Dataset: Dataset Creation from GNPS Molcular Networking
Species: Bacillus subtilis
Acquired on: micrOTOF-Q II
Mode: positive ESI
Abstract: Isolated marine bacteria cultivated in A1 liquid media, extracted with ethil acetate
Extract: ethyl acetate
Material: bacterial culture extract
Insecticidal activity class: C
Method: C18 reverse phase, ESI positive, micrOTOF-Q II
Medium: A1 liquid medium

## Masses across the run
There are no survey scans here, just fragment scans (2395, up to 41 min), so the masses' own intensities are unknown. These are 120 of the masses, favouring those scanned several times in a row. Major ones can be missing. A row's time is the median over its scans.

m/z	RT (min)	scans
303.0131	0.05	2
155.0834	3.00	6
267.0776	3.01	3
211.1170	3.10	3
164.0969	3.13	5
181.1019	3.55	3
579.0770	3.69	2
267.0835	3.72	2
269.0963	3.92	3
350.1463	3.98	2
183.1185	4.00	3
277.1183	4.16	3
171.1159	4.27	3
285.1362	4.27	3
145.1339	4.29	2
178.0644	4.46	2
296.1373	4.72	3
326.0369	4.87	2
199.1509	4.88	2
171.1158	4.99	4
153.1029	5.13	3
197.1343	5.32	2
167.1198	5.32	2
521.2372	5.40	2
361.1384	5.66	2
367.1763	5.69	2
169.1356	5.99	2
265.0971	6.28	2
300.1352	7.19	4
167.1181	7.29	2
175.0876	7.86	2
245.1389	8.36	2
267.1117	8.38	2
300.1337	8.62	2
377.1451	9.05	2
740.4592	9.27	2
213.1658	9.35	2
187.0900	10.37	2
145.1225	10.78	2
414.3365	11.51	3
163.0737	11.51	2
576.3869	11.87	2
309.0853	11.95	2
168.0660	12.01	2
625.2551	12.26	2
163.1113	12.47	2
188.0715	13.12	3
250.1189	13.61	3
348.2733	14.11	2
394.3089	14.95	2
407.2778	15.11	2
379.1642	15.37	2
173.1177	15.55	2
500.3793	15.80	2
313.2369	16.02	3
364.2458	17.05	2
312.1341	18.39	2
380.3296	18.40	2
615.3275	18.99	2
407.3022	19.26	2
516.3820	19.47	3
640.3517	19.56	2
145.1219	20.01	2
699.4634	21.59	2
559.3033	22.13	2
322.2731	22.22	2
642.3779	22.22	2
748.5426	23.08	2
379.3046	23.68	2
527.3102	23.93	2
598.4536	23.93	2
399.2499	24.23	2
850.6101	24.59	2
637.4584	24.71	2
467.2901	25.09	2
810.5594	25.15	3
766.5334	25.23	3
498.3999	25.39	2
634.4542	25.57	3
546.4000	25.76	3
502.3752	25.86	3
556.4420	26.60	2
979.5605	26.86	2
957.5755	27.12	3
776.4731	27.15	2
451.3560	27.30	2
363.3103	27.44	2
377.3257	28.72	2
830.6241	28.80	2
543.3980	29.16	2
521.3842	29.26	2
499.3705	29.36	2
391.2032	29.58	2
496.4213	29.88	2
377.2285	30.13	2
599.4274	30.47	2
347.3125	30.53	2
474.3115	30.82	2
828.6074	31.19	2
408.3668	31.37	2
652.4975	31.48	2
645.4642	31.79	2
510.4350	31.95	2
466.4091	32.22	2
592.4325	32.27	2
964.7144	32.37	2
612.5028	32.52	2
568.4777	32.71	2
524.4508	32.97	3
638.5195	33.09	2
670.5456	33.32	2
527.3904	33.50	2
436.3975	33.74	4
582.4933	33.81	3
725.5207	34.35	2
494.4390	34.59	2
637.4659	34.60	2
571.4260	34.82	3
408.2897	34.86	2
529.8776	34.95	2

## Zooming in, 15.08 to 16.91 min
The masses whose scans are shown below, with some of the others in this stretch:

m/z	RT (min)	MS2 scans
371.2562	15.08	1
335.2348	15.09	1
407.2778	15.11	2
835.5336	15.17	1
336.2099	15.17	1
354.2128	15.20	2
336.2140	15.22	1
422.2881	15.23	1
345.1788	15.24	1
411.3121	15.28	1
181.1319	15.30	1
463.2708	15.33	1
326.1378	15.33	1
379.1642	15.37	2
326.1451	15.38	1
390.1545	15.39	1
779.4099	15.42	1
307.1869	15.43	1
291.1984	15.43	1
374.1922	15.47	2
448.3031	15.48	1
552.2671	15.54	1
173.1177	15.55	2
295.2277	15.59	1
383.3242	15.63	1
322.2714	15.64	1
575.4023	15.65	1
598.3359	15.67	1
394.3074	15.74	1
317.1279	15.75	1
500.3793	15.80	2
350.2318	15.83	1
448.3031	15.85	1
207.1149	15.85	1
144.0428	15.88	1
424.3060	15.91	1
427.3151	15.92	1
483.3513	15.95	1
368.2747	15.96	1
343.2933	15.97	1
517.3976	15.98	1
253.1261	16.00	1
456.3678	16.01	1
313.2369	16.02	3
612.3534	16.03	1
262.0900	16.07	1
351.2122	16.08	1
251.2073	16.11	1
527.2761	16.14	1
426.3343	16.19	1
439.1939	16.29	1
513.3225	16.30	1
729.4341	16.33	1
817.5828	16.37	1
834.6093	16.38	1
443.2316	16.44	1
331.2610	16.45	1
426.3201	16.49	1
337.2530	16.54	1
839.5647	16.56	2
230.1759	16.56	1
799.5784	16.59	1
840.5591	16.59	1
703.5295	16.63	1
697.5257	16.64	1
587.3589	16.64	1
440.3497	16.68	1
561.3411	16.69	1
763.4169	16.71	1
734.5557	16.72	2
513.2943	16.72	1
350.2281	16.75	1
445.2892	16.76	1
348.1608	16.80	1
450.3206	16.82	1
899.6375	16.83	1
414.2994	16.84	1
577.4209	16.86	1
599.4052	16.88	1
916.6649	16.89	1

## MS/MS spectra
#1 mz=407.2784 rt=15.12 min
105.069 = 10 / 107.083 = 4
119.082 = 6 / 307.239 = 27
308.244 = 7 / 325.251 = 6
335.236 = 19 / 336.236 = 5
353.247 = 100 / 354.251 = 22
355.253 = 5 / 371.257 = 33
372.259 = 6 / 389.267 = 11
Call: [M+H]+ of C24H38O5; best candidate, uncertain: 3-alpha-7-beta-12-keto, CC(CCC(=O)O)C1CCC2C3C(O)CC4CC(O)CCC4(C)C3CC(=O)C12C. Estimated probability 0.63.
Candidates for C24H38O5 [M+H]+, with the chance of each: 0.63 3-alpha-7-beta-12-keto, CC(CCC(=O)O)C1CCC2C3C(O)CC4CC(O)CCC4(C)C3CC(=O)C12C | 0.04 3alpha,12beta-Dihydroxy-11-oxo-5beta-cholan-24-oic Acid, CC(CCC(=O)O)C1CCC2C3CCC4CC(O)CCC4(C)C3C(=O)C(O)C12C | 0.03 3alpha,9alpha-Dihydroxy-11-oxo-5beta-cholan-24-oic Acid, CC(CCC(=O)O)C1CCC2C3CCC4CC(O)CCC4(C)C3(O)C(=O)CC12C | 0.03 CC(CCC(=O)O)C1CCC2C3C(O)C(=O)C4CC(O)CCC4(C)C3CCC12C | 0.27 something else
Peaks: 389.267: C24H37O4+ loss of H2O | 371.257: C24H35O3+ loss of 2 H2O | 353.247: C24H33O2+ loss of 3 H2O | 335.236: C24H31O+ | 325.251: C23H33O+ | 307.239: C23H31+ | 107.083: C8H11+ | 105.069: C8H9+

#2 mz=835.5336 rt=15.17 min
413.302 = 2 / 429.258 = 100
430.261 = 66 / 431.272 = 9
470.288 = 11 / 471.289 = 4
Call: Comes out with scan 1, and the two masses fit one molecule, C24H38O5, as [M+H]+ there and [2M+Na]+ here. So this ion is probably C48H76NaO10+.

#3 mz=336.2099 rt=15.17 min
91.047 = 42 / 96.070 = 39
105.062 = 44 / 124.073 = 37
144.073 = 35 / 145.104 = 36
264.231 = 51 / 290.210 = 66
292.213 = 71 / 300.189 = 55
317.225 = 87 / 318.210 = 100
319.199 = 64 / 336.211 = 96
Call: Neutral losses: 2 H2O to 300.189. No confident formula. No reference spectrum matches.

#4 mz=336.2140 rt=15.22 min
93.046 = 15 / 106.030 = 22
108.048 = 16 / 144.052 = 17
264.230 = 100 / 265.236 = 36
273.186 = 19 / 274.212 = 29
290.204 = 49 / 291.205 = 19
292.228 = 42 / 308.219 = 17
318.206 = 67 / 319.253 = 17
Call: Neutral losses: CO to 308.219, CH2O2 to 290.204. No confident formula. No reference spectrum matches.

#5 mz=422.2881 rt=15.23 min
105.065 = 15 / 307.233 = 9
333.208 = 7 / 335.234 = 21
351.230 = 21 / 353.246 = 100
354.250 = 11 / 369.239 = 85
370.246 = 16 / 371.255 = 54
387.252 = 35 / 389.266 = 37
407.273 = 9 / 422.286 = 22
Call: Ion C24H40NO5+, likely [M+NH4]+ of C24H36O5; structure open.

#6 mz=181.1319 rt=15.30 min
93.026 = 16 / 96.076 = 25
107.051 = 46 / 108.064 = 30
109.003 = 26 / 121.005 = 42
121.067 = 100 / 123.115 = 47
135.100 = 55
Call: No confident formula. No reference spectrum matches.

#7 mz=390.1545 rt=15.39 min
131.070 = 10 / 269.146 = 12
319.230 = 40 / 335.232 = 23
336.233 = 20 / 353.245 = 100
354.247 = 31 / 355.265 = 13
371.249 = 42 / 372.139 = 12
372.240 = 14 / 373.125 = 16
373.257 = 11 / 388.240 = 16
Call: Tentative composition C20H24NO7+. Much of the strong signal is not assigned to this ion.

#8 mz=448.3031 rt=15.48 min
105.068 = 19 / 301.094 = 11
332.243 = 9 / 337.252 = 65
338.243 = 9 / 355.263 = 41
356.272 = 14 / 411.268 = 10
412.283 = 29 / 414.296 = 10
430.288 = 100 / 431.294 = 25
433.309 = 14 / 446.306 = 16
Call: Tentative composition C26H42NO5+.

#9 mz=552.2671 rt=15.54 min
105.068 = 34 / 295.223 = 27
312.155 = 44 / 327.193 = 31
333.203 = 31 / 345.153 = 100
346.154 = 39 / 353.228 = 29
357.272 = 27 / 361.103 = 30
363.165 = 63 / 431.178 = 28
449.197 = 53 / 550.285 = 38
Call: No confident formula. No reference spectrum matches.

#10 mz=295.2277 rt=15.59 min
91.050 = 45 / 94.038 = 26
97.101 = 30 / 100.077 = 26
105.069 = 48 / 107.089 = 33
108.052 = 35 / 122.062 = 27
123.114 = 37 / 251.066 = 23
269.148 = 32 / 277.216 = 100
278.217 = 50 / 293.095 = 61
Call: Composition C18H31O3+; not identified further. Much of the strong signal is not assigned to this ion.

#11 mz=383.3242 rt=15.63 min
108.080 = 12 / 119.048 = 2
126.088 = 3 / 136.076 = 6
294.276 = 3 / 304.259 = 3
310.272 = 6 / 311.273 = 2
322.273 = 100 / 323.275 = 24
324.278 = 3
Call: Formula candidates: C22H43N2O3+, score 0.31. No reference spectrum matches.

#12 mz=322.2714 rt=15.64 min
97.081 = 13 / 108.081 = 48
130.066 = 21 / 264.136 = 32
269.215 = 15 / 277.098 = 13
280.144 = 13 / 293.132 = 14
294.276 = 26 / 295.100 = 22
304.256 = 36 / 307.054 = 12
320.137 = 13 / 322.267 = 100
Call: Neutral losses: CO to 294.276. Small ions: 108.081 C7H10N+. No confident formula. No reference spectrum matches.

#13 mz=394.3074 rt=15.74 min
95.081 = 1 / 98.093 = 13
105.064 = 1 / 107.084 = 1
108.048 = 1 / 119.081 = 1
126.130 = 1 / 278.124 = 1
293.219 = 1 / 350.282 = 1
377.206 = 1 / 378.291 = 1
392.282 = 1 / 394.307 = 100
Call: Tentative composition C27H40NO+. This scan alone may not settle the call.

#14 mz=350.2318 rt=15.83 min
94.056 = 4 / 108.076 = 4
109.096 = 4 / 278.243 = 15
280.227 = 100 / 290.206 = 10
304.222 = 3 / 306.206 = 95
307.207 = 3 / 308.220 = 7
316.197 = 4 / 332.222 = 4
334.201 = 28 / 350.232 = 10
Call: Tentative composition C20H32NO4+. Estimated probability 0.79.
Peaks: 350.232: C20H32NO4+ (precursor) | 334.201: C19H28NO4+ loss of CH4 | 332.222: C20H30NO3+ loss of H2O | 308.220: C18H30NO3+ loss of C2H2O | 306.206: C18H28NO3+ loss of C2H4O | 280.227: C17H30NO2+ loss of C3H2O2

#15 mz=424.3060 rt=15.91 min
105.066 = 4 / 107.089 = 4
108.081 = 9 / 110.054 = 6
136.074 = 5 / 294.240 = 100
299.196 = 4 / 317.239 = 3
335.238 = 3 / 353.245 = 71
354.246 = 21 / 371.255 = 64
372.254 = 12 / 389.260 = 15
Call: Composition C24H42NO5+; not identified further. Estimated probability 1.00.
Peaks: 372.254: C23H34NO3+ | 371.255: C24H35O3+ loss of 2 H2O + NH3 | 353.245: C24H33O2+ | 294.240: C18H32NO2+

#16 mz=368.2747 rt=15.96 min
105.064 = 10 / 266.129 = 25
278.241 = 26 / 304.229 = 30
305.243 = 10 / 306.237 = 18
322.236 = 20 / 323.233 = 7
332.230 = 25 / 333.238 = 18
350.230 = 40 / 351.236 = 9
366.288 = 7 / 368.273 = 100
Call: Neutral losses: H2O + NH3 to 333.238. Small ions: 105.064 C3H9N2O2+. No confident formula. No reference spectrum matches.

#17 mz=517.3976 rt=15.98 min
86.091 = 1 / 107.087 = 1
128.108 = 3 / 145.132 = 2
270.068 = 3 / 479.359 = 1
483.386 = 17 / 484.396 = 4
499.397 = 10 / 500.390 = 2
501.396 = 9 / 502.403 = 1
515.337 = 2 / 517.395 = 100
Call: Small ions: 128.108 C7H14NO+, 107.087 C8H11+. No confident formula. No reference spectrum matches.

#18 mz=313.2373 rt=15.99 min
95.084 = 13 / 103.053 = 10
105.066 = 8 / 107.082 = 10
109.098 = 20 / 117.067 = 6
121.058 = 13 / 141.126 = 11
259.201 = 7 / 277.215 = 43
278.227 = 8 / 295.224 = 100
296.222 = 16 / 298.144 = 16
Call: Ion C18H33O4+, likely [M+H]+ of C18H32O4; structure open. Estimated probability 0.83.
Peaks: 295.224: C18H31O3+ loss of H2O | 277.215: C18H29O2+ loss of 2 H2O | 141.126: C9H17O+ | 103.053: C8H7+ | 95.084: C7H11+

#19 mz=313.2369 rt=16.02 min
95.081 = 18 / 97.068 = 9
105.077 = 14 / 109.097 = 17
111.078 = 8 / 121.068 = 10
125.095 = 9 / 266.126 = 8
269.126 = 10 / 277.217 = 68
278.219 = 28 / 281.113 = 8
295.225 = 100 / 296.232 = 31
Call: Ion C18H33O4+, likely [M+H]+ of C18H32O4; structure open. Estimated probability 0.83.
Peaks: 295.225: C18H31O3+ loss of H2O | 277.217: C18H29O2+ loss of 2 H2O | 125.095: C8H13O+

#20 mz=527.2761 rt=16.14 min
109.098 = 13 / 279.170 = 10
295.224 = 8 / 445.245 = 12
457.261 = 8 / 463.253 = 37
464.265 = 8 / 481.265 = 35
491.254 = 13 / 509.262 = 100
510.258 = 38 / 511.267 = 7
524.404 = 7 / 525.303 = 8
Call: Tentative composition C29H39N2O7+. Estimated probability 0.59.
Peaks: 509.262: C29H37N2O6+ loss of H2O | 491.254: C29H35N2O5+ loss of 2 H2O | 481.265: C28H37N2O5+ loss of CH2O2 | 457.261: C27H37O6+ loss of C2H2N2O | 445.245: C28H33N2O3+

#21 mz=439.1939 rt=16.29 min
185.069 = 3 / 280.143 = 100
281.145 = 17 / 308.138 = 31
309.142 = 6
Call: Ion C23H27N4O5+, likely [M+H]+ of C23H26N4O5; structure open. Estimated probability 0.93.
Peaks: 308.138: C18H18N3O2+ | 280.143: C17H18N3O+

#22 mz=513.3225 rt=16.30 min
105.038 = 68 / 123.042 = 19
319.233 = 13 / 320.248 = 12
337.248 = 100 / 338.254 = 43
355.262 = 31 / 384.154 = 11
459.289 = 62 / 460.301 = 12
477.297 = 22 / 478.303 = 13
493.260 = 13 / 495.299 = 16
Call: Tentative composition C31H45O6+. Estimated probability 0.57.
Candidates for C31H44O6 [M+H]+, with the chance of each: 0.16 CC(CCC(=O)O)C1CCC2C3C(O)CC4CC(OC(=O)c5ccccc5)CCC4(C)C3CC(O)C12C | 0.84 something else
Peaks: 477.297: C31H41O4+ loss of 2 H2O | 459.289: C31H39O3+ loss of 3 H2O | 355.262: C24H35O2+ | 337.248: C24H33O+

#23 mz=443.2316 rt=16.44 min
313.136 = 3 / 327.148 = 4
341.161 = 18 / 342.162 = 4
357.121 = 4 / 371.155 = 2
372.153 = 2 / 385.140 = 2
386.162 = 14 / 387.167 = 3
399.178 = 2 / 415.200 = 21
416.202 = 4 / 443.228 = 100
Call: Level 3: C28H30N2O3 | [M+H]+ | Rhodamine 6g or isomer | CCN=c1cc2oc3cc(NCC)c(C)cc3c(-c3ccccc3C(=O)OCC)c-2cc1C.
Peaks: 443.228: C28H31N2O3+ (precursor) | 415.200: C26H27N2O3+ loss of C2H4 | 357.121: C22H17N2O3+ loss of C6H14 | 341.161: C23H21N2O+ | 327.148: C22H19N2O+

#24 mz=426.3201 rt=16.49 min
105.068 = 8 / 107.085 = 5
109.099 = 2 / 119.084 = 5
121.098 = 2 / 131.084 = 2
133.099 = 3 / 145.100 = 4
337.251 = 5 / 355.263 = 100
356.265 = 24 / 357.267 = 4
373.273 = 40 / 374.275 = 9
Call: Level 3: C24H40O5 | [M+NH4]+ | cholic acid or isomer | CC(CCC(=O)O)C1CCC2C3C(O)CC4CC(O)CCC4(C)C3CC(O)C12C.
Peaks: 373.273: C24H37O3+ loss of 2 H2O + NH3 | 355.263: C24H35O2+ | 337.251: C24H33O+ | 145.100: C11H13+ | 133.099: C10H13+ | 131.084: C10H11+ | 119.084: C9H11+ | 107.085: C8H11+ | 105.068: C8H9+

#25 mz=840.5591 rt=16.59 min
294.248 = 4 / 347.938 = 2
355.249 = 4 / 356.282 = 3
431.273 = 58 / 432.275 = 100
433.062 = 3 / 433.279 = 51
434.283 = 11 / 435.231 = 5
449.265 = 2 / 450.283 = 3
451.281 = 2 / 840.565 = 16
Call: Tentative composition C48H80NaO10+. What was isolated is the M+1 isotope of that ion. Estimated probability 0.51.

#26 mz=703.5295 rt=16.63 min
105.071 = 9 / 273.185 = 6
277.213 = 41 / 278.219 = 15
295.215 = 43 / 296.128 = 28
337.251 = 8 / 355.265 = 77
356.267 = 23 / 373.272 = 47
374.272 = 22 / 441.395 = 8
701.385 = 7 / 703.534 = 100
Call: Formula candidates: C38H75N2O7S+, score 0.21. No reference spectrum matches.

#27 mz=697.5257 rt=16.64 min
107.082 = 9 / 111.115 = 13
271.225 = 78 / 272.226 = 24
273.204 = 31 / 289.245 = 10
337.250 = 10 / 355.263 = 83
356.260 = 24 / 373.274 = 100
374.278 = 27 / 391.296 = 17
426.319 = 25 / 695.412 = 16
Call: Small ions: 111.115 C8H15+. No confident formula. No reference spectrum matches.

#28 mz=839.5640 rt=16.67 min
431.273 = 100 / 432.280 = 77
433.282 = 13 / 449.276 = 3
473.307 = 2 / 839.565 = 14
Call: Appears at about the same time as scan 24, and the two masses fit one molecule, C24H40O5, as [M+NH4]+ there and [2M+Na]+ here. The ion is then C48H80NaO10+.
Candidates for C24H40O5 [2M+Na]+, with the chance of each: 0.18 cholic acid, CC(CCC(=O)O)C1CCC2C3C(O)CC4CC(O)CCC4(C)C3CC(O)C12C | 0.06 CCCCCCCCCCCC1CC(O)CC2(CCC3(C=CC(=O)CC3O)O2)O1 | 0.06 CC(C(=O)OCCO)C1CCC2C3C(O)CC4CC(O)CCC4(C)C3CCC12C | 0.04 Muricholic acid, CC(CCC(=O)O)C1CCC2C3C(O)C(O)C4CC(O)CCC4(C)C3CCC12C | 0.66 something else

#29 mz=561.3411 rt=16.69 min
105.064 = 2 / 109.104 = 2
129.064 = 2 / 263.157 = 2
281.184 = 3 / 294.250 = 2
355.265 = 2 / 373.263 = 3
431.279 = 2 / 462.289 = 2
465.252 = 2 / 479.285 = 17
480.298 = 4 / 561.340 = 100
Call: No confident formula. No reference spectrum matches.

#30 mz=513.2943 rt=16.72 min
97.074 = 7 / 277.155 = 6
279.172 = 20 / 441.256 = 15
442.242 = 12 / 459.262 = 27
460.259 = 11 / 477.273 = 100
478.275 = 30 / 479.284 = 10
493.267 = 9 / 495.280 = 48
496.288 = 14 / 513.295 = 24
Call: Neutral losses: H2O to 495.280, 2 H2O to 477.273, 3 H2O to 459.262. Formula candidates: C27H42N2NaO6+, score 0.31. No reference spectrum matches.

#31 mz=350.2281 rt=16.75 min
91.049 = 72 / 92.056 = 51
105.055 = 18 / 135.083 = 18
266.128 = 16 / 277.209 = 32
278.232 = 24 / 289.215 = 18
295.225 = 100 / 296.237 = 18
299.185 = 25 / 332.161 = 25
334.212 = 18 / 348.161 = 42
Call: No confident formula. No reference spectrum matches.

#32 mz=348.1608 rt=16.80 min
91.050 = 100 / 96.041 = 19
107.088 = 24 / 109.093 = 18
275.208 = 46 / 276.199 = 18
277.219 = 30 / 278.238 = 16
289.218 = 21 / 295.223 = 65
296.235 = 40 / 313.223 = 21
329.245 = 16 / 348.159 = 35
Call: No confident formula. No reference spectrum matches.

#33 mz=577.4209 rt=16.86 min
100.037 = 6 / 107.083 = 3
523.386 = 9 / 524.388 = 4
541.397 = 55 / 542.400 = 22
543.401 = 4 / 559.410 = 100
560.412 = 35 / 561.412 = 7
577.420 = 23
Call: Ion C33H57N2O6+, likely [M+H]+ of C33H56N2O6; structure open. Estimated probability 0.81.
Peaks: 577.420: C33H57N2O6+ (precursor) | 559.410: C33H55N2O5+ loss of H2O | 541.397: C33H53N2O4+ loss of 2 H2O | 523.386: C33H51N2O3+ loss of 3 H2O

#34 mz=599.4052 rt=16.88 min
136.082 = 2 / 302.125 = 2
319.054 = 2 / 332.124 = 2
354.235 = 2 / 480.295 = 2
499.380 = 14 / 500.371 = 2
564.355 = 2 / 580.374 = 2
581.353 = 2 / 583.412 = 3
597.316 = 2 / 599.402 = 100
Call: Elutes with scan 33, and together they fit one molecule, C33H56N2O6, as [M+H]+ there and [M+Na]+ here. That would make the ion C33H56N2NaO6+.

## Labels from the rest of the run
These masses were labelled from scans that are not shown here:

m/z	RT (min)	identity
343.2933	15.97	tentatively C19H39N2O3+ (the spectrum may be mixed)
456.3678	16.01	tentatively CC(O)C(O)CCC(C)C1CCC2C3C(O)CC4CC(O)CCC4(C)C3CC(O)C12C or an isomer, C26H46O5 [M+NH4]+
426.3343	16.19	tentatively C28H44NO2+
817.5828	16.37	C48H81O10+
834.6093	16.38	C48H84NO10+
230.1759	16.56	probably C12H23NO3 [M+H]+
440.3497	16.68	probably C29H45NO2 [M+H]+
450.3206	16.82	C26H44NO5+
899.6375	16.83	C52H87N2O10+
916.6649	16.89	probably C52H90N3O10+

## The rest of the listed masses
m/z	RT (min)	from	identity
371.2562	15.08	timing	probably [M+H-2H2O]+ of the molecule that gives 407.2778 (tentatively 3-alpha-7-beta-12-keto)
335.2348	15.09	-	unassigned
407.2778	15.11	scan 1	tentatively 3-alpha-7-beta-12-keto, C24H38O5 [M+H]+
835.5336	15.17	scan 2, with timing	probably [2M+Na]+ of the molecule that gives 407.2778 (tentatively 3-alpha-7-beta-12-keto)
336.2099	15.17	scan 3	unassigned
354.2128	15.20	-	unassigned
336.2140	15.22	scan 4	unassigned
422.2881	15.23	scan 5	probably C24H36O5 [M+NH4]+
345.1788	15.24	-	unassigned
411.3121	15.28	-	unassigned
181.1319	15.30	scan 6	unassigned
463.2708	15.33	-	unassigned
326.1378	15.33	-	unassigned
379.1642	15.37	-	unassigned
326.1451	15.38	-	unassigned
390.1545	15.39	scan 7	tentatively C20H24NO7+ (the spectrum may be mixed)
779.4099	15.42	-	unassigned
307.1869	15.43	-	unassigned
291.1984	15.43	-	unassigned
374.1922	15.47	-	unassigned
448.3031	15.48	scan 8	tentatively C26H42NO5+
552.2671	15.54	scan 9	unassigned
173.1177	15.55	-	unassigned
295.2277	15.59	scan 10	probably C18H31O3+ (the spectrum may be mixed)
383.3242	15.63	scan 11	unassigned
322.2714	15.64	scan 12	unassigned
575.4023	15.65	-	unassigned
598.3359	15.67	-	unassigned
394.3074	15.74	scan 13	tentatively C27H40NO+
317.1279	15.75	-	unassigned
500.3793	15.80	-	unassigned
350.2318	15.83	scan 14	tentatively C20H32NO4+
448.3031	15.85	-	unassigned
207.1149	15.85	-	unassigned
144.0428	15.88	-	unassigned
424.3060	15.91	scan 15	C24H42NO5+
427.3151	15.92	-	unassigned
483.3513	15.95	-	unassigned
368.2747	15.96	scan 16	unassigned
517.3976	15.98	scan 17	unassigned
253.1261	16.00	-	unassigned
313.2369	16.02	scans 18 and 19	probably C18H32O4 [M+H]+
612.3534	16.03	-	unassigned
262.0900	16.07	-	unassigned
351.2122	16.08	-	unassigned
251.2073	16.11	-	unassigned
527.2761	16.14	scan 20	tentatively C29H39N2O7+
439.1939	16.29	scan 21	probably C23H26N4O5 [M+H]+
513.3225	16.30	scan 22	tentatively C31H45O6+
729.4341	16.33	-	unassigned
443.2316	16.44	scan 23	tentatively Rhodamine 6g or an isomer, C28H30N2O3 [M+H]+, usually a lab contaminant
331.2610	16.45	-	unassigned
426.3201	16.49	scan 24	tentatively cholic acid or an isomer, C24H40O5 [M+NH4]+
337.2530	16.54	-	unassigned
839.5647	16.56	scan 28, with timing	probably [2M+Na]+ of the molecule that gives 426.3201 (tentatively cholic acid or an isomer)
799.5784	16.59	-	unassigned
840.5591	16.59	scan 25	perhaps an isotope peak of C48H80NaO10+
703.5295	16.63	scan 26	unassigned
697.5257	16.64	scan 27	unassigned
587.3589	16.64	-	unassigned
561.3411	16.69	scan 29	unassigned
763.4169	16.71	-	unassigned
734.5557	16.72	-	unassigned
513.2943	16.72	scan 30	unassigned
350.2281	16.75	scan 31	unassigned
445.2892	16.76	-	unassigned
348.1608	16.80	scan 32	unassigned
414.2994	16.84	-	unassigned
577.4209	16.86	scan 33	probably C33H56N2O6 [M+H]+
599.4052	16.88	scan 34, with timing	probably [M+Na]+ of the molecule that gives 577.4209 (C33H56N2O6)

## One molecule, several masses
- At 15.11 min, 3 masses probably come from one molecule, tentatively 3-alpha-7-beta-12-keto (C24H38O5): 407.2778 [M+H]+, 371.2562 [M+H-2H2O]+ and 835.5336 [2M+Na]+.
- At 16.49 min, 2 masses probably come from one molecule, tentatively cholic acid or an isomer (C24H40O5): 426.3201 [M+NH4]+ and 839.5647 [2M+Na]+.
- At 16.86 min, 2 masses probably come from one molecule, C33H56N2O6: 577.4209 [M+H]+ and 599.4052 [M+Na]+.